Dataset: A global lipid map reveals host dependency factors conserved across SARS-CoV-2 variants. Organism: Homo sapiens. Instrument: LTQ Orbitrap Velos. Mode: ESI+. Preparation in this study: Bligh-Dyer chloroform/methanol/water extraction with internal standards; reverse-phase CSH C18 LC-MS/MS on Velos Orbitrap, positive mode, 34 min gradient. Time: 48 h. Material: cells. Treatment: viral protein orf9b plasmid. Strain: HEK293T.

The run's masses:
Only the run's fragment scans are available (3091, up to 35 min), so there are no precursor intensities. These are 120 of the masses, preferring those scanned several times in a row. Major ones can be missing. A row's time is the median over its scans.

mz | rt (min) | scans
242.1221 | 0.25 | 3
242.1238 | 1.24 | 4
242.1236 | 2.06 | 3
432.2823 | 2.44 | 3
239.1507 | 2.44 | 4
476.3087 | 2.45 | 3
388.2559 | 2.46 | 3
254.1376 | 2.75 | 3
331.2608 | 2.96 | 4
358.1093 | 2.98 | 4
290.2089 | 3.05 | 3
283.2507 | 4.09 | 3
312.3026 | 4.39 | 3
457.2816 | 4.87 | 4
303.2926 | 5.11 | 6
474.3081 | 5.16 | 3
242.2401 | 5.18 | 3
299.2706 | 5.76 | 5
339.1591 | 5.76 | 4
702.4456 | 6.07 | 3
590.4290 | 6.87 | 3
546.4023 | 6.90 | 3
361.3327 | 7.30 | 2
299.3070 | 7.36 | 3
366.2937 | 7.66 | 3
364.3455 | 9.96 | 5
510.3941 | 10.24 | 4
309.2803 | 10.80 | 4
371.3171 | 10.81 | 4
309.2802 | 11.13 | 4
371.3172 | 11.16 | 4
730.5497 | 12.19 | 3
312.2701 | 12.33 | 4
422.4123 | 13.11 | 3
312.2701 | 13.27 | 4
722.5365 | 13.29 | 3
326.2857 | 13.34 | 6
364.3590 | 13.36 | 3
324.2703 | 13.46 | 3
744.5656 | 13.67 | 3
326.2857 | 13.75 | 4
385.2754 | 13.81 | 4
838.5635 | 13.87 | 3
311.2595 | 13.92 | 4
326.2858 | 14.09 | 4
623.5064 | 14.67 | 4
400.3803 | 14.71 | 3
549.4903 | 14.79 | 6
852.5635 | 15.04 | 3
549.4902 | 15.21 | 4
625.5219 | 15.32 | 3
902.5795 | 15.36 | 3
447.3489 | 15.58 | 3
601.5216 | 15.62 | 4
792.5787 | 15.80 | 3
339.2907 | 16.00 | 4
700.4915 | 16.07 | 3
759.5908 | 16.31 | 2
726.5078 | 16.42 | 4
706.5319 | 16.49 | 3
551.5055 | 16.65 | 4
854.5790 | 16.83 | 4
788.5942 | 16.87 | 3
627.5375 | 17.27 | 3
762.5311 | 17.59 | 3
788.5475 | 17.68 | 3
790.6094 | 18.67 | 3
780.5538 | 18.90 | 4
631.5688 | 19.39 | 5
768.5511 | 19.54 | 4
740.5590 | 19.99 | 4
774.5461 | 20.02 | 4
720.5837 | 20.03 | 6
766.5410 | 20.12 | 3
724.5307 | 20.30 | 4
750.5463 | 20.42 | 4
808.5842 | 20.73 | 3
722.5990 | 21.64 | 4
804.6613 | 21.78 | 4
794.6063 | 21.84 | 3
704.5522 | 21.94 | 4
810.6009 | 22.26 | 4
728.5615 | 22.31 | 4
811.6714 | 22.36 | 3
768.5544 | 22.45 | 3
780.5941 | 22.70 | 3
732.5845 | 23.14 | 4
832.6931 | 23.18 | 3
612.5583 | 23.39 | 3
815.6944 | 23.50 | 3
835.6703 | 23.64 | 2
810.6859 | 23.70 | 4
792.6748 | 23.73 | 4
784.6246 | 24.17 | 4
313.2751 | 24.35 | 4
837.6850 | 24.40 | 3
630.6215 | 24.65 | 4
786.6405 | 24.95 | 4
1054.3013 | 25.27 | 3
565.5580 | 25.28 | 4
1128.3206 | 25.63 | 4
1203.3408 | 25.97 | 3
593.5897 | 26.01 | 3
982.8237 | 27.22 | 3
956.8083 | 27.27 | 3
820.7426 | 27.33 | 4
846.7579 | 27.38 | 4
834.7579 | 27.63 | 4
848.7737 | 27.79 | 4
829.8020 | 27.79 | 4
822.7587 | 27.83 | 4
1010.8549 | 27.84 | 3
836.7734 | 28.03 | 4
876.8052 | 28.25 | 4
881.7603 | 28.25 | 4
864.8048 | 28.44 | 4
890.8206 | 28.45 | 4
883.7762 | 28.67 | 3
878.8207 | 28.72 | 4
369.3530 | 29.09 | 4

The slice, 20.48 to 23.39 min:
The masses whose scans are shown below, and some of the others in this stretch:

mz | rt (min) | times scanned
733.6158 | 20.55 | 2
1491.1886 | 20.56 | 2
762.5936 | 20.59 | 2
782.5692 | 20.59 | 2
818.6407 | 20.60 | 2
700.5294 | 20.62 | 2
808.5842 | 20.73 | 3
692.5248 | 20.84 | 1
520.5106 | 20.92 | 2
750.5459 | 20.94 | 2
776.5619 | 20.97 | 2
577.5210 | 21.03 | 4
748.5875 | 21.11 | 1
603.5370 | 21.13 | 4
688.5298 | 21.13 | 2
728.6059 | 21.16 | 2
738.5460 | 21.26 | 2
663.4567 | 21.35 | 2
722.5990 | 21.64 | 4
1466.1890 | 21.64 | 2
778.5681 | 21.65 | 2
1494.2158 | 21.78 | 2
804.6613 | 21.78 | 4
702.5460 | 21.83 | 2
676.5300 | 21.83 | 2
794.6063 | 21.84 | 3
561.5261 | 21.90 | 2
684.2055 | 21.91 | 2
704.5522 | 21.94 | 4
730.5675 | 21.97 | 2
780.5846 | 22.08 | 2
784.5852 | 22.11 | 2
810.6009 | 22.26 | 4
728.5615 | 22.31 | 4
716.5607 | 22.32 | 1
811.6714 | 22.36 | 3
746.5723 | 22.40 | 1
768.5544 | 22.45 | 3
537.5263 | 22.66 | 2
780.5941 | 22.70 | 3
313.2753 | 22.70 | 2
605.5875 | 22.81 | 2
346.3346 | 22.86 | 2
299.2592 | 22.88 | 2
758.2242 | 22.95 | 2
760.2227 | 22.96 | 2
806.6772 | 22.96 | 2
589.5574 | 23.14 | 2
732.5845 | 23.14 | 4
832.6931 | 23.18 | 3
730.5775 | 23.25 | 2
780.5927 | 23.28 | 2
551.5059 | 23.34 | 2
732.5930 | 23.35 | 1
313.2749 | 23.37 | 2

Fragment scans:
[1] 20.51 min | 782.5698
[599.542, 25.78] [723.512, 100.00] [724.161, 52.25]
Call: Tentative composition C42H82NNaO8P+.

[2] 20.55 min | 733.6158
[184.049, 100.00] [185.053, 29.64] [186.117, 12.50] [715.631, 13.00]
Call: Tentative composition C41H84N2O6P+. The selected precursor is its M+2 isotope peak.

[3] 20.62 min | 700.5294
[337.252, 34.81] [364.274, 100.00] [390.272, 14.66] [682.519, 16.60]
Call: Composition C39H75NO7P+; not identified further. This scan alone may not settle the call.
Fragment ions: 682.519 C39H73NO6P+ (H2O lost) | 337.252 C17H38O4P+

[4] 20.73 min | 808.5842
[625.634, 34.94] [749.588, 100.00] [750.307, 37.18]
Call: Composition C44H84NNaO8P+; not identified further. This scan alone may not settle the call.
Fragment ions: 749.588 C43H83NaO6P+ (CHNO2 lost)

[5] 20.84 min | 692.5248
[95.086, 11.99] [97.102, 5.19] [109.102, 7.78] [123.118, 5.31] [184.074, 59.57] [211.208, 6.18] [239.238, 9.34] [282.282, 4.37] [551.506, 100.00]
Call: Composition C37H75NO8P+; not identified further. Likely class: Glycerophospholipids.
Fragment ions: 551.506 C35H67O4+ | 282.282 C18H36NO+ | 239.238 C16H31O+ | 211.208 C14H27O+ | 184.074 C5H15NO4P+ | 123.118 C9H15+ | 109.102 C8H13+ | 97.102 C7H13+ | 95.086 C7H11+

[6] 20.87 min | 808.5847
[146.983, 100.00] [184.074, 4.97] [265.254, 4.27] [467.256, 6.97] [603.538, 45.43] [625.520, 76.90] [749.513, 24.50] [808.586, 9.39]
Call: Composition C44H84NNaO8P+; not identified further.
Fragment ions: 808.586 C44H84NNaO8P+ precursor | 749.513 C41H75NaO8P+ (C3H9N lost) | 603.538 C39H71O4+ | 467.256 C23H41NaO6P+ | 265.254 C18H33O+ | 146.983 C2H5NaO4P+

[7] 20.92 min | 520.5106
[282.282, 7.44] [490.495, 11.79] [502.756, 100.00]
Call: Likely inorganic or metal-containing ion.

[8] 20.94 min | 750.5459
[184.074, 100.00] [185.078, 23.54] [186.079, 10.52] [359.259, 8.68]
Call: Tentative composition C43H77NO7P+.
Fragment ions: 359.259 C23H35O3+ | 184.074 C5H15NO4P+

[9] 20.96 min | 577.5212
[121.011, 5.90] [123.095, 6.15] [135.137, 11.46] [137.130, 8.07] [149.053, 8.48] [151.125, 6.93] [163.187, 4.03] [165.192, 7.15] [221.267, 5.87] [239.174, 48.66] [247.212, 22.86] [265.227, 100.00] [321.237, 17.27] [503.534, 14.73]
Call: Composition C37H69O4+; not identified further. This scan alone may not settle the call. Some main peaks are unassigned, so the spectrum may be mixed.

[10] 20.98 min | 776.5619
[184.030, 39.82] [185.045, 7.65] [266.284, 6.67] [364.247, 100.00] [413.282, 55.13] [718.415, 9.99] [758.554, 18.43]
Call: Tentative composition C45H79NO7P+. This scan alone may not settle the call.
Fragment ions: 758.554 C45H77NO6P+ (H2O lost) | 413.282 C23H42O4P+ | 184.030 C8H9O3P+•

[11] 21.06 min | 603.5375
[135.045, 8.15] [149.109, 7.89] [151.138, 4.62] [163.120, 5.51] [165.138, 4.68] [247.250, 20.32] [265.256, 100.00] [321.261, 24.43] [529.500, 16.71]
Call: Tentative composition C39H71O4+. Some main peaks are unassigned, so the spectrum may be mixed.

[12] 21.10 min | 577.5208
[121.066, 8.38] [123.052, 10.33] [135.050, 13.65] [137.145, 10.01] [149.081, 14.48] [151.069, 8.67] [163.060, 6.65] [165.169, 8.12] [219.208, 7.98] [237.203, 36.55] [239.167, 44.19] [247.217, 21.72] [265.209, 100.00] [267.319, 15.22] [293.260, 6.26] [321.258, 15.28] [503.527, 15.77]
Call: Composition C37H69O4+; not identified further. This scan alone may not settle the call. Some main peaks are unassigned, so the spectrum may be mixed.

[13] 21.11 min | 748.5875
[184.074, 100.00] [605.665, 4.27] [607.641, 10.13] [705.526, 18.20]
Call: Lipid: PC 33:0 (C41H82NO8P, [M+H]+).
Fragment ions: 184.074 C5H15NO4P+

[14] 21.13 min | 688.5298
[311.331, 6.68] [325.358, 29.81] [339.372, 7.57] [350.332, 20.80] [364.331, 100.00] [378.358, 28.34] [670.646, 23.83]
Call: Composition C38H75NO7P+; not identified further. This scan alone may not settle the call. Some main peaks are unassigned, so the spectrum may be mixed.

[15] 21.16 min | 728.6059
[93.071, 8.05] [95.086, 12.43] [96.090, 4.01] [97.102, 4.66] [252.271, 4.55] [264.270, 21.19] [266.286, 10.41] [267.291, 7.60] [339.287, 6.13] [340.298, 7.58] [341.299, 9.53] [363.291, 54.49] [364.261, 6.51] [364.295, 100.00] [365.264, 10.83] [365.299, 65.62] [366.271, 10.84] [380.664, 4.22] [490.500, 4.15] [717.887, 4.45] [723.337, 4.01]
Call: Tentative composition C42H82NO8+.

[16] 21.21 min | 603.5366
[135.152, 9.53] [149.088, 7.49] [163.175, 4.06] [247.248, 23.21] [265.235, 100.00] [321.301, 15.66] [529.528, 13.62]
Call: Tentative composition C39H71O4+. This scan alone may not settle the call. Some main peaks are unassigned, so the spectrum may be mixed.

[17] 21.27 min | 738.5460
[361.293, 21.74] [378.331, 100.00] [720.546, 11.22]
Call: Tentative composition C42H77NO7P+.

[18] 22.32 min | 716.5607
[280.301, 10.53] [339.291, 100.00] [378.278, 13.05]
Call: Composition C40H79NO7P+; not identified further.
Fragment ions: 378.278 C19H41NO4P+ | 339.291 C21H39O3+ | 280.301 C19H38N+

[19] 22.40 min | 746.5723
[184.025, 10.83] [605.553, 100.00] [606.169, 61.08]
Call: Ion C41H81NO8P+, likely [M+H]+ of C41H80NO8P; structure open. Likely class: Glycerophospholipids.
Fragment ions: 605.553 C39H73O4+ | 184.025 C7H6NO5+

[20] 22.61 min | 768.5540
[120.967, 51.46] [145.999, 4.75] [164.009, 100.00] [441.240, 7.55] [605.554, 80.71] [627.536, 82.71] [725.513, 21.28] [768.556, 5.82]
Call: This mass peaks at the same time as that of scan 19, and together they fit one molecule, C41H80NO8P, as [M+H]+ there and [M+Na]+ here. Lipid PE 36:1 (C41H80NO8P, [M+Na]+); chains and positions are not fixed.
Fragment ions: 768.556 C41H80NNaO8P+ precursor | 725.513 C39H75NaO8P+ (C2H5N lost) | 627.536 C39H72NaO4+ | 605.554 C39H73O4+ | 441.240 C21H39NaO6P+ | 164.009 C2H8NNaO4P+ | 145.999 C2H6NNaO3P+

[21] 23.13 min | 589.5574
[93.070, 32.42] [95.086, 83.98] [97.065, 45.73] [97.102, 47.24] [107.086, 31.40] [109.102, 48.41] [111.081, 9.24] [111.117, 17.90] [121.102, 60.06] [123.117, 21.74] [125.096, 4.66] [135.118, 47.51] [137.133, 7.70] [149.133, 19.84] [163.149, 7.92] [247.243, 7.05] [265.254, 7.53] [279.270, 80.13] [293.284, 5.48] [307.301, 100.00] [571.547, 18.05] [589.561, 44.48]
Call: Composition C39H73O3+; not identified further.
Fragment ions: 589.561 C39H73O3+ precursor | 571.547 C39H71O2+ (H2O lost) | 307.301 C21H39O+ | 293.284 C20H37O+ | 279.270 C19H35O+ | 265.254 C18H33O+ | 247.243 C18H31+ | 163.149 C12H19+ | 149.133 C11H17+ | 137.133 C10H17+ | 135.118 C10H15+ | 125.096 C8H13O+ | 123.117 C9H15+ | 121.102 C9H13+ | 111.117 C8H15+ | 111.081 C7H11O+ | 109.102 C8H13+ | 107.086 C8H11+ | 97.102 C7H13+ | 97.065 C6H9O+ | 95.086 C7H11+ | 93.070 C7H9+

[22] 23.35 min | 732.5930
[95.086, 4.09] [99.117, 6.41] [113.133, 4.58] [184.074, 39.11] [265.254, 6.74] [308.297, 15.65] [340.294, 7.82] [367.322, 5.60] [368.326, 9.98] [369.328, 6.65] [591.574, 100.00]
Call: Composition C41H83NO7P+; not identified further.
Fragment ions: 591.574 C39H75O3+ | 367.322 C23H43O3+ | 308.297 C20H38NO+ | 265.254 C18H33O+ | 184.074 C5H15NO4P+ | 113.133 C8H17+ | 99.117 C7H15+ | 95.086 C7H11+

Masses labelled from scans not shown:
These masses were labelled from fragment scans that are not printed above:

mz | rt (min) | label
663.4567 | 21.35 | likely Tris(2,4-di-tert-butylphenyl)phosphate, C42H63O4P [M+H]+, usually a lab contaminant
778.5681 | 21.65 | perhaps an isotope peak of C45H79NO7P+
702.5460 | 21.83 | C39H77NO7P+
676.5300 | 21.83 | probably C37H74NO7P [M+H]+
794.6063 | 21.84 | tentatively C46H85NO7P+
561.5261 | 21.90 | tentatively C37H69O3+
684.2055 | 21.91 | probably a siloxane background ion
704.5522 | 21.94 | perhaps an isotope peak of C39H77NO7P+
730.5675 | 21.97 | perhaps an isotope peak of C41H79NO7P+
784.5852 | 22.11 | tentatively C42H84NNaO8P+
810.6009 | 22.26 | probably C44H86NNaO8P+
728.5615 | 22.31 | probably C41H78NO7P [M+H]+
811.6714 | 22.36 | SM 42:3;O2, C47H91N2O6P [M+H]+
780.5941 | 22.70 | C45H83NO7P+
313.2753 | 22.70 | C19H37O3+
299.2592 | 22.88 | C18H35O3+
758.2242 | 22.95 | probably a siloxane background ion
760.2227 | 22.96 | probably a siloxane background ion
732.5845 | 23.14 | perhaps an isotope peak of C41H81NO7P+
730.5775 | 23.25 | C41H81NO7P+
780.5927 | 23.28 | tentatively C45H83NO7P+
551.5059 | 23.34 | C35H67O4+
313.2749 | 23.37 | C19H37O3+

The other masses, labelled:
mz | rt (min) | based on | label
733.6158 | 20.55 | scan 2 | perhaps an isotope peak of C41H84N2O6P+
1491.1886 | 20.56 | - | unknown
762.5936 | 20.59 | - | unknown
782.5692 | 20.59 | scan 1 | tentatively C42H82NNaO8P+
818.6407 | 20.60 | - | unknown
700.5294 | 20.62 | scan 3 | probably C39H75NO7P+
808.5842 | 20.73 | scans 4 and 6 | probably C44H84NNaO8P+
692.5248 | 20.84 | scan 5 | C37H75NO8P+
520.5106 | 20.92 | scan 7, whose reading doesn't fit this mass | unknown
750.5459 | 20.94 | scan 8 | tentatively C43H77NO7P+
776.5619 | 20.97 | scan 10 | tentatively C45H79NO7P+
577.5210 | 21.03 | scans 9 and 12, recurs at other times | probably C37H69O4+ (the spectrum may be mixed) (perhaps background, or a peak's tail)
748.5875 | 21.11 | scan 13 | PC 33:0, C41H82NO8P [M+H]+
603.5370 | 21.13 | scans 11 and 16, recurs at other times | tentatively C39H71O4+ (the spectrum may be mixed) (perhaps background, or a peak's tail)
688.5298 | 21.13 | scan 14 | probably C38H75NO7P+ (the spectrum may be mixed)
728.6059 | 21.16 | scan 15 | tentatively C42H82NO8+
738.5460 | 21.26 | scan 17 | tentatively C42H77NO7P+
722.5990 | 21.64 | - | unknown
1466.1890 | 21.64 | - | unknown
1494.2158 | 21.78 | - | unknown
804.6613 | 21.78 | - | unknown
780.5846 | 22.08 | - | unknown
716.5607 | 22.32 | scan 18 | C40H79NO7P+
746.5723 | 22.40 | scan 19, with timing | probably [M+H]+ of the molecule that gives 768.5544 (PE 36:1)
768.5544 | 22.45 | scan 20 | PE 36:1, C41H80NO8P [M+Na]+
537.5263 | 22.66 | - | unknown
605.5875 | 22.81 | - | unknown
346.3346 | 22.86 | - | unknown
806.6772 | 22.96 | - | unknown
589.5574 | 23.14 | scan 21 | C39H73O3+
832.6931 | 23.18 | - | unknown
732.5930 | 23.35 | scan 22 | C41H83NO7P+

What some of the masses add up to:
- At 22.45 min, 2 masses probably come from one molecule, PE 36:1 (C41H80NO8P): 768.5544 [M+Na]+ and 746.5723 [M+H]+.